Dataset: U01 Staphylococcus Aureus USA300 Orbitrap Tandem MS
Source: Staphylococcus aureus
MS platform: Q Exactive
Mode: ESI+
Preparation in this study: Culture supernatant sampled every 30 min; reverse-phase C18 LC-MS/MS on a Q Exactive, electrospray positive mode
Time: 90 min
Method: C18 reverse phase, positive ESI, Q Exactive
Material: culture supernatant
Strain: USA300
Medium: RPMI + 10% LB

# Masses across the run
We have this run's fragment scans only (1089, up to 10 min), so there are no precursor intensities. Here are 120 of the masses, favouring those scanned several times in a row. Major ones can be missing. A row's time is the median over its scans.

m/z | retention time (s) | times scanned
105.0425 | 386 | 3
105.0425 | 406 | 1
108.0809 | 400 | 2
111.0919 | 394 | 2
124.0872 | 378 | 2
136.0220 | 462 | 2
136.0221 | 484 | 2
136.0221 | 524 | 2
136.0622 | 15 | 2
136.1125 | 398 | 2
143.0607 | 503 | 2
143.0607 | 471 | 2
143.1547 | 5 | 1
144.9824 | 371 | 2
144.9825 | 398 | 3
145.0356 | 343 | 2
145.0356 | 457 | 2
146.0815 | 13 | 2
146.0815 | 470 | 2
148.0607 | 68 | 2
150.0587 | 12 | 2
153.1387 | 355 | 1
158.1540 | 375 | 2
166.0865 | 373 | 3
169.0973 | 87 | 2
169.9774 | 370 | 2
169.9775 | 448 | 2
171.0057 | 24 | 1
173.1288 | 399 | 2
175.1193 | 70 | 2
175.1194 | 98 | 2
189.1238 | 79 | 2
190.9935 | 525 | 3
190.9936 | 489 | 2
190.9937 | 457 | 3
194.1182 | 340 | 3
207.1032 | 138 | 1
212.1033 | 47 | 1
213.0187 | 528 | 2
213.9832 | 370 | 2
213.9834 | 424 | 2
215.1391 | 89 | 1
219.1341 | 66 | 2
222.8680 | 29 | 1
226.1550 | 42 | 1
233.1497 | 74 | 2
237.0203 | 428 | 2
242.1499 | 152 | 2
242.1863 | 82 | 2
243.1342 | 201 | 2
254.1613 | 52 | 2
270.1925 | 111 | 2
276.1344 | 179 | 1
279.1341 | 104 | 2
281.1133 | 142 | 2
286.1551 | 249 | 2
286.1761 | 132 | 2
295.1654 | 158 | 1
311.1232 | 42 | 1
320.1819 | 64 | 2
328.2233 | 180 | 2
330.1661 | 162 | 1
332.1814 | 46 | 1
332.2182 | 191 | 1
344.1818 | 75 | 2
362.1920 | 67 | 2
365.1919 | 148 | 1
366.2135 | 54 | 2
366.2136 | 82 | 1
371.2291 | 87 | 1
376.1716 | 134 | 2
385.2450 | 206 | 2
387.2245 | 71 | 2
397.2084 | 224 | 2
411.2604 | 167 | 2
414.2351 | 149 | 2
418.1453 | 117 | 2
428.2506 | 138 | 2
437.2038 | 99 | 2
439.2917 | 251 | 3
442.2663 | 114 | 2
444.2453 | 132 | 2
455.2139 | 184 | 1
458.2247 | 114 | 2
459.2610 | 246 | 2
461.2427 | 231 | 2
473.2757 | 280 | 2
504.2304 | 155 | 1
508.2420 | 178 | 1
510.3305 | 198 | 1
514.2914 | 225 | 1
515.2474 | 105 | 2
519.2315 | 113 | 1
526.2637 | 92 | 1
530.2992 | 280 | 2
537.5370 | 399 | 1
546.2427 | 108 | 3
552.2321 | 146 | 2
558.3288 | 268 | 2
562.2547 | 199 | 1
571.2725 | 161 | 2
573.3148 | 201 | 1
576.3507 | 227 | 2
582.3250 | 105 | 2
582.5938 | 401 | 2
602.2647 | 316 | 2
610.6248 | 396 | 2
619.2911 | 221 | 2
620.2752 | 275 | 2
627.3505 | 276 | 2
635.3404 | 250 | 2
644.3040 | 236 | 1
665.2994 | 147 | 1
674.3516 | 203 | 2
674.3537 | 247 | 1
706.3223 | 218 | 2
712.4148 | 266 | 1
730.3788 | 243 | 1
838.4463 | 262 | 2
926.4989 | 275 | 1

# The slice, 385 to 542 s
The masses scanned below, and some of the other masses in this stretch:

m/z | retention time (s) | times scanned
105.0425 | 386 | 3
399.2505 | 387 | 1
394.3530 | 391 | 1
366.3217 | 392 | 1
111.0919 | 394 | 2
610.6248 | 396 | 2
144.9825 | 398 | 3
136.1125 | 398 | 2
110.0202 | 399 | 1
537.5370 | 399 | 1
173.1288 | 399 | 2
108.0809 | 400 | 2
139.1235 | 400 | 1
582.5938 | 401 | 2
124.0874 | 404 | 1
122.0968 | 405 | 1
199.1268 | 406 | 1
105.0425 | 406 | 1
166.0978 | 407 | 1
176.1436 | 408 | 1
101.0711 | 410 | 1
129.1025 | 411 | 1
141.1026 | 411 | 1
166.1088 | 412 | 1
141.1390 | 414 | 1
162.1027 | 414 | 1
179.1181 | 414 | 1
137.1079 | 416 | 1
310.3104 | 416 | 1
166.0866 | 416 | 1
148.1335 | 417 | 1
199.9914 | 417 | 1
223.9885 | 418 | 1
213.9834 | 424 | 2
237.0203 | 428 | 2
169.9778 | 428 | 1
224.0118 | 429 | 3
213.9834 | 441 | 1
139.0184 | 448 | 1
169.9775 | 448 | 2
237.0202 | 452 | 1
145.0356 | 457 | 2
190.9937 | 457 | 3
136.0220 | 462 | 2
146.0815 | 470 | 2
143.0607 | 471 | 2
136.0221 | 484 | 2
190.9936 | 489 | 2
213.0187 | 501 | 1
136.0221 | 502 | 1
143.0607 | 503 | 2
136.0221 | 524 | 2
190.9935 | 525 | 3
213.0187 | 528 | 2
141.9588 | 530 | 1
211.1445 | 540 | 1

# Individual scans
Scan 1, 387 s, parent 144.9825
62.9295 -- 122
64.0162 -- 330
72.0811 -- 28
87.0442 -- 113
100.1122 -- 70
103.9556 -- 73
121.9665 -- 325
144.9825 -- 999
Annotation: No confident match or formula.

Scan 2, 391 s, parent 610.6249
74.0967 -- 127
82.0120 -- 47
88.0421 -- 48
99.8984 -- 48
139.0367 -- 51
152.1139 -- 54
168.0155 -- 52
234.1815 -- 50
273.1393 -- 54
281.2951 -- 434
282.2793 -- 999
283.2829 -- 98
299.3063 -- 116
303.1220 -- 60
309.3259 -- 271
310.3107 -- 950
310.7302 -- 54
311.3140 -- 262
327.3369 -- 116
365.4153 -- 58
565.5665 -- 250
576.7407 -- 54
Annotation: Ranked ion formulas (unconfirmed): C38H80N3O2+, score 0.61. The first would be C38H79N3O2 as [M+H]+. Under C38H80N3O2+: assigned product ions: 565.5665 C36H73N2O2+, 365.4153 C26H53+, 327.3369 C20H43N2O+, 310.3107 C20H40NO+, 309.3259 C20H41N2+, 299.3063 C18H39N2O+, 282.2793 C18H36NO+, 281.2951 C18H37N2+, 74.0967 C4H12N+. Precursor loses C2H7N to 565.5665.

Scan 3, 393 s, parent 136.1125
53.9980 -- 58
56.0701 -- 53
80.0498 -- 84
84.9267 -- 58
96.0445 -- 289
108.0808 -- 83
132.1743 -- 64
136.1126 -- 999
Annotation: Best ion formula, uncertain: C9H14N+. A better scan would help confirm this.

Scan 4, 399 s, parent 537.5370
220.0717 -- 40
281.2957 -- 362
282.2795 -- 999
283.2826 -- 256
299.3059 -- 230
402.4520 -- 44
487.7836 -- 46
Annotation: [M+H]+ of C34H68N2O2; a weak lead is N-[2-(hexadecanoylamino)ethyl]hexadecanamide, CCCCCCCCCCCCCCCC(=O)NCCNC(=O)CCCCCCCCCCCCCCC or something close to it. (p = 0.67). Class: Fatty Acyls.
Peak formulas, by exact mass:
- m/z 281.2957 C18H37N2+
- m/z 282.2795 C18H36NO+
- m/z 299.3059 C18H39N2O+

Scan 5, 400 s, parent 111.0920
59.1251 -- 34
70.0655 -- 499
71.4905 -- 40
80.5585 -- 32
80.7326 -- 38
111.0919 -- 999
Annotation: The ion is C6H11N2+. A better scan would help confirm this. (p = 0.97).
Peak formulas, by exact mass:
- m/z 70.0655 C4H8N+ loss of C2H3N
- m/z 111.0919 C6H11N2+ (precursor)

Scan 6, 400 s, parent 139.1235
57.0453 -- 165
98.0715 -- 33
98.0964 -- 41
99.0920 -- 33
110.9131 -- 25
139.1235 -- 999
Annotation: Best ion formula, uncertain: C8H15N2+. (p = 0.53).
Peak formulas, by exact mass:
- m/z 57.0453 C2H5N2+ loss of C6H10
- m/z 98.0964 C6H12N+ loss of C2H3N
- m/z 99.0920 C5H11N2+ loss of C3H4
- m/z 139.1235 C8H15N2+ (precursor)

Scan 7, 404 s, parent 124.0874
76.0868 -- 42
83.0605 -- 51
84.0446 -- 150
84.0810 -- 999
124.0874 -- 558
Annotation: Best ion formula, uncertain: C6H10N3+. (p = 0.89).
Structure candidates for C6H9N3 [M+H]+, most likely first:
- C=NC=C=NC(C)=NC 8%
- 2,3,5,6-tetrahydroimidazo[1,2-a]pyrimidine, C1=NC2=NCCN2CC1 4%
- not listed 88%
Peak formulas, by exact mass:
- m/z 83.0605 C4H7N2+ loss of C2H3N
- m/z 84.0810 C5H10N+ loss of CN2
- m/z 124.0874 C6H10N3+ (precursor)

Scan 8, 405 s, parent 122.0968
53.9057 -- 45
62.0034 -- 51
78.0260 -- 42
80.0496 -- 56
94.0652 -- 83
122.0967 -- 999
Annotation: C8H12N+; most likely C8H11N as [M+H]+. No structure assigned. (p = 0.78).
Structure candidates for C8H11N [M+H]+, most likely first:
- N-ethylaniline, CCNc1ccccc1 28%
- 2-Ethylaniline, CCc1ccccc1N 7%
- 4-ethylaniline, CCc1ccc(N)cc1 3%
- not listed 62%
Peak formulas, by exact mass:
- m/z 80.0496 C5H6N+ loss of C3H6
- m/z 94.0652 C6H8N+ loss of C2H4
- m/z 122.0967 C8H12N+ (precursor)

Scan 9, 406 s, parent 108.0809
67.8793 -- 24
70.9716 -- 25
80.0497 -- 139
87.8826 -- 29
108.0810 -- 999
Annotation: C7H10N+; most likely C7H9N as [M+H]+. No structure assigned. (p = 0.83).
Structure candidates, most likely first:
- 3-ethylpyridine, CCc1cccnc1 as [M+H]+ 28%
- 1-ethylpyridin-1-ium, CC[n+]1ccccc1 as [M]+ 7%
- not listed 65%
Peak formulas, by exact mass:
- m/z 80.0497 C5H6N+ loss of C2H4
- m/z 108.0810 C7H10N+ (precursor)

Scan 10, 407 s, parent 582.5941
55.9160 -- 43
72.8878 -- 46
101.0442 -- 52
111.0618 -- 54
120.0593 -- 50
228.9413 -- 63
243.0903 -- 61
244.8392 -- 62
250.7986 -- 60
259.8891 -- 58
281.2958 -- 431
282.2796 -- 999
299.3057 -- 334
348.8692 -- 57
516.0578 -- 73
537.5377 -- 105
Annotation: C36H76N3O2+; most likely C36H72N2O2 as [M+NH4]+. No structure assigned. A better scan would help confirm this. (p = 0.71).
Structure candidates for C36H72N2O2 [M+NH4]+, most likely first:
- N-[2-(hexadecanoylamino)ethyl]octadecanamide, CCCCCCCCCCCCCCCCCC(=O)NCCNC(=O)CCCCCCCCCCCCCCC 25%
- not listed 75%
Peak formulas, by exact mass:
- m/z 281.2958 C18H37N2+
- m/z 282.2796 C18H36NO+
- m/z 299.3057 C18H39N2O+
- m/z 537.5377 C34H69N2O2+ loss of C2H7N

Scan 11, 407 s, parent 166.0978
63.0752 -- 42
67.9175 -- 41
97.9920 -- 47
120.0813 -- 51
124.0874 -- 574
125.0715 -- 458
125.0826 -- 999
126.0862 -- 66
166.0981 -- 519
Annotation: The ion is C8H12N3O+. A better scan would help confirm this. (p = 0.97).
Peak formulas, by exact mass:
- m/z 124.0874 C6H10N3+ loss of C2H2O
- m/z 125.0715 C6H9N2O+ loss of C2H3N
- m/z 166.0981 C8H12N3O+ (precursor)

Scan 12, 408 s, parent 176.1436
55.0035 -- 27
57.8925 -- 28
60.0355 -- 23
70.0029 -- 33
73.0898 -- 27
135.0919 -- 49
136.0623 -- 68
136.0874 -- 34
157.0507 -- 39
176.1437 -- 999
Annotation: Best ion formula, uncertain: C12H18N+. A better scan would help confirm this.

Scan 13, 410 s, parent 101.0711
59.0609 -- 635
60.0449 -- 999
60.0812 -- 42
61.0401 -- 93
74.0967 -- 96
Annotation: Best ion formula, uncertain: C4H9N2O+. (p = 0.88).
Peak formulas, by exact mass:
- m/z 59.0609 C2H7N2+ loss of C2H2O
- m/z 60.0449 C2H6NO+ loss of C2H3N

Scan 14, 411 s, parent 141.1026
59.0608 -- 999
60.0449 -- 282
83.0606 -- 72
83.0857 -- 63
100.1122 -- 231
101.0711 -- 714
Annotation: C7H13N2O+; most likely C7H12N2O as [M+H]+. No structure assigned. (p = 0.76).
Peak formulas, by exact mass:
- m/z 59.0608 C2H7N2+ loss of C5H6O
- m/z 60.0449 C2H6NO+ loss of C5H7N
- m/z 83.0606 C4H7N2+ loss of C3H6O
- m/z 83.0857 C6H11+ loss of CH2N2O
- m/z 101.0711 C4H9N2O+ loss of C3H4

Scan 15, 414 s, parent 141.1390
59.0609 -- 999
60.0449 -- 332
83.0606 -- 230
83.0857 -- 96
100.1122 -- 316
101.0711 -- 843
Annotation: Best ion formula, uncertain: C8H17N2+. The call may need more than this one scan. (p = 0.56).
Peak formulas, by exact mass:
- m/z 59.0609 C2H7N2+ loss of C6H10
- m/z 83.0606 C4H7N2+ loss of C4H10
- m/z 83.0857 C6H11+ loss of C2H6N2
- m/z 100.1122 C6H14N+ loss of C2H3N

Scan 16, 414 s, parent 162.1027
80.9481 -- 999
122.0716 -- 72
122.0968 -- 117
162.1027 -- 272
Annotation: The ion is C9H12N3+. A better scan would help confirm this. Much of the strong signal is not assigned to this ion.

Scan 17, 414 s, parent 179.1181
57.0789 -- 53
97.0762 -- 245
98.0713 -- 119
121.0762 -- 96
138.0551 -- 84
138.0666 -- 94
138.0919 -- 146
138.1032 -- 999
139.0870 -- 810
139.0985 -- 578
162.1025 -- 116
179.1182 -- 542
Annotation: By mass alone: 139.0985 C6H11N4+, 139.0870 C7H11N2O+, 138.1032 C7H12N3+, 138.0919 C8H12NO+, 121.0762 C7H9N2+, 97.0762 C5H9N2+.

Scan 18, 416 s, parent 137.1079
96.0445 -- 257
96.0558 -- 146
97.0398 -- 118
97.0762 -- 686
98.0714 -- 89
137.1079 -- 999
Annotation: By mass alone: 97.0762 C5H9N2+.

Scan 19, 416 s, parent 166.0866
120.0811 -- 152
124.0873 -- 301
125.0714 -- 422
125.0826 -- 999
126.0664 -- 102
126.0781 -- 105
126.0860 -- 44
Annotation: C9H12NO2+; most likely C9H11NO2 as [M+H]+. No structure assigned.

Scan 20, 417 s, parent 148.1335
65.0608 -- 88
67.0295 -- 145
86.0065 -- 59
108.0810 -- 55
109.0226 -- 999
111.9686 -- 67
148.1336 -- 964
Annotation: Unknown.

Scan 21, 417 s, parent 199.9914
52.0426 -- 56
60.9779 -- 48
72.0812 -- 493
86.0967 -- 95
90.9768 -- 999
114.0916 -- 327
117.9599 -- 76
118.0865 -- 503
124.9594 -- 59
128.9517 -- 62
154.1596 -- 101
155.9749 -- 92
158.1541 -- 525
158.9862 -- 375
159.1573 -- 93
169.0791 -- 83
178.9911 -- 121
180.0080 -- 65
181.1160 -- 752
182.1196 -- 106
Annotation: No annotation.

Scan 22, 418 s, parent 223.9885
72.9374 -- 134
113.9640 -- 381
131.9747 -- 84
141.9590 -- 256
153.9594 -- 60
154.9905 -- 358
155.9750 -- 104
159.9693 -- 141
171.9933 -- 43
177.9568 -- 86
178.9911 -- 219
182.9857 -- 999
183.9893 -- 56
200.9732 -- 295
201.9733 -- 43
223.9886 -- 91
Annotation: Reads as inorganic or metal-containing ion. (p = 0.80)

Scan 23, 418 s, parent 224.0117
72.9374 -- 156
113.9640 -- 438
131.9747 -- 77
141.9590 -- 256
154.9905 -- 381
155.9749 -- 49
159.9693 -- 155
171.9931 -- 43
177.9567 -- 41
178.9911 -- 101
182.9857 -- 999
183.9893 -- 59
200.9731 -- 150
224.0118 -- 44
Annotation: Reads as inorganic or metal-containing ion. (p = 0.80)

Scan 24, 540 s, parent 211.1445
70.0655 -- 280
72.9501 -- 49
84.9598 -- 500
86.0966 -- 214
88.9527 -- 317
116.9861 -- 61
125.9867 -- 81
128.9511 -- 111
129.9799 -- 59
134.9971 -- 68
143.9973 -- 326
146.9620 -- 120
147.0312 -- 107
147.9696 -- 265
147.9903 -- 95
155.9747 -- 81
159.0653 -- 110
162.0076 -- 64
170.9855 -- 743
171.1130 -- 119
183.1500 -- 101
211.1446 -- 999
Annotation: C11H19N2O2+; most likely C11H18N2O2 as [M+H]+. No structure assigned. Much of the strong signal is not assigned to this ion.

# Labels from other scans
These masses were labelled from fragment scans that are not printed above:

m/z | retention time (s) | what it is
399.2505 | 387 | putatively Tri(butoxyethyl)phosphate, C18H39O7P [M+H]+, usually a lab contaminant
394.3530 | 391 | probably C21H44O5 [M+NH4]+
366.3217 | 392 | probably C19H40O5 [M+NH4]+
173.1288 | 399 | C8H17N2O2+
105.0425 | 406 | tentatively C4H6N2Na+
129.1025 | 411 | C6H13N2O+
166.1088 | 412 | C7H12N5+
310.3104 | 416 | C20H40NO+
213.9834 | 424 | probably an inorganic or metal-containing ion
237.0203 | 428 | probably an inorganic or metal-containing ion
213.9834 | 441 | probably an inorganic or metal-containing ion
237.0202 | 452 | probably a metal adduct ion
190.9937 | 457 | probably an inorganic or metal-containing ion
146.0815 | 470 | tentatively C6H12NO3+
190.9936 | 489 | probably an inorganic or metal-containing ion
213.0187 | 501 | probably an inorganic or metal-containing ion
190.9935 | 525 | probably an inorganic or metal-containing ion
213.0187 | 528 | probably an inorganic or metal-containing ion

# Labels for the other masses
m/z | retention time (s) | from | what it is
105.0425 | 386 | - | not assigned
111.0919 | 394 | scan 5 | probably C6H11N2+
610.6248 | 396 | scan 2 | not assigned
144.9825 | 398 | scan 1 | not assigned
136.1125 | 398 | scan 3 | tentatively C9H14N+
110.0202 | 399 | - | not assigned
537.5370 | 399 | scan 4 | tentatively N-[2-(hexadecanoylamino)ethyl]hexadecanamide or an isomer, C34H68N2O2 [M+H]+, usually a lab contaminant
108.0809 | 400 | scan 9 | probably C7H9N [M+H]+
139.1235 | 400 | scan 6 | tentatively C8H15N2+
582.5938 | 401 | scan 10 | probably C36H72N2O2 [M+NH4]+
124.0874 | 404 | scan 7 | tentatively C6H10N3+
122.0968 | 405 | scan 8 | probably C8H11N [M+H]+
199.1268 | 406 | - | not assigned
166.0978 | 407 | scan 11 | probably C8H12N3O+
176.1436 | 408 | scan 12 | tentatively C12H18N+
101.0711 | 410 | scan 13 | tentatively C4H9N2O+
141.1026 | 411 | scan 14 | probably C7H12N2O [M+H]+
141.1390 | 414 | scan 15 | tentatively C8H17N2+
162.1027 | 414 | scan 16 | probably C9H12N3+ (the spectrum may be mixed)
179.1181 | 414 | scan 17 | not assigned
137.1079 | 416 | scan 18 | not assigned
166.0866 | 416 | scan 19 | probably C9H11NO2 [M+H]+
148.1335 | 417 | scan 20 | not assigned
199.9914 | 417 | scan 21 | not assigned
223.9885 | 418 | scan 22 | probably an inorganic or metal-containing ion
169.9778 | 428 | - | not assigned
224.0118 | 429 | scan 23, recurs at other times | probably an inorganic or metal-containing ion (perhaps background, or a peak's tail)
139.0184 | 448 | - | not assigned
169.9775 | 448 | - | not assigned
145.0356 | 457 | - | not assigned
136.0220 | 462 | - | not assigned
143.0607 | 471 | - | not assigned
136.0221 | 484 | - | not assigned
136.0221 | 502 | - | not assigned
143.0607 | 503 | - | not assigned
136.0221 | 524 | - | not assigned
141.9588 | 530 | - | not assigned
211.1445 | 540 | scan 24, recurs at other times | probably C11H18N2O2 [M+H]+ (the spectrum may be mixed) (perhaps background, or a peak's tail)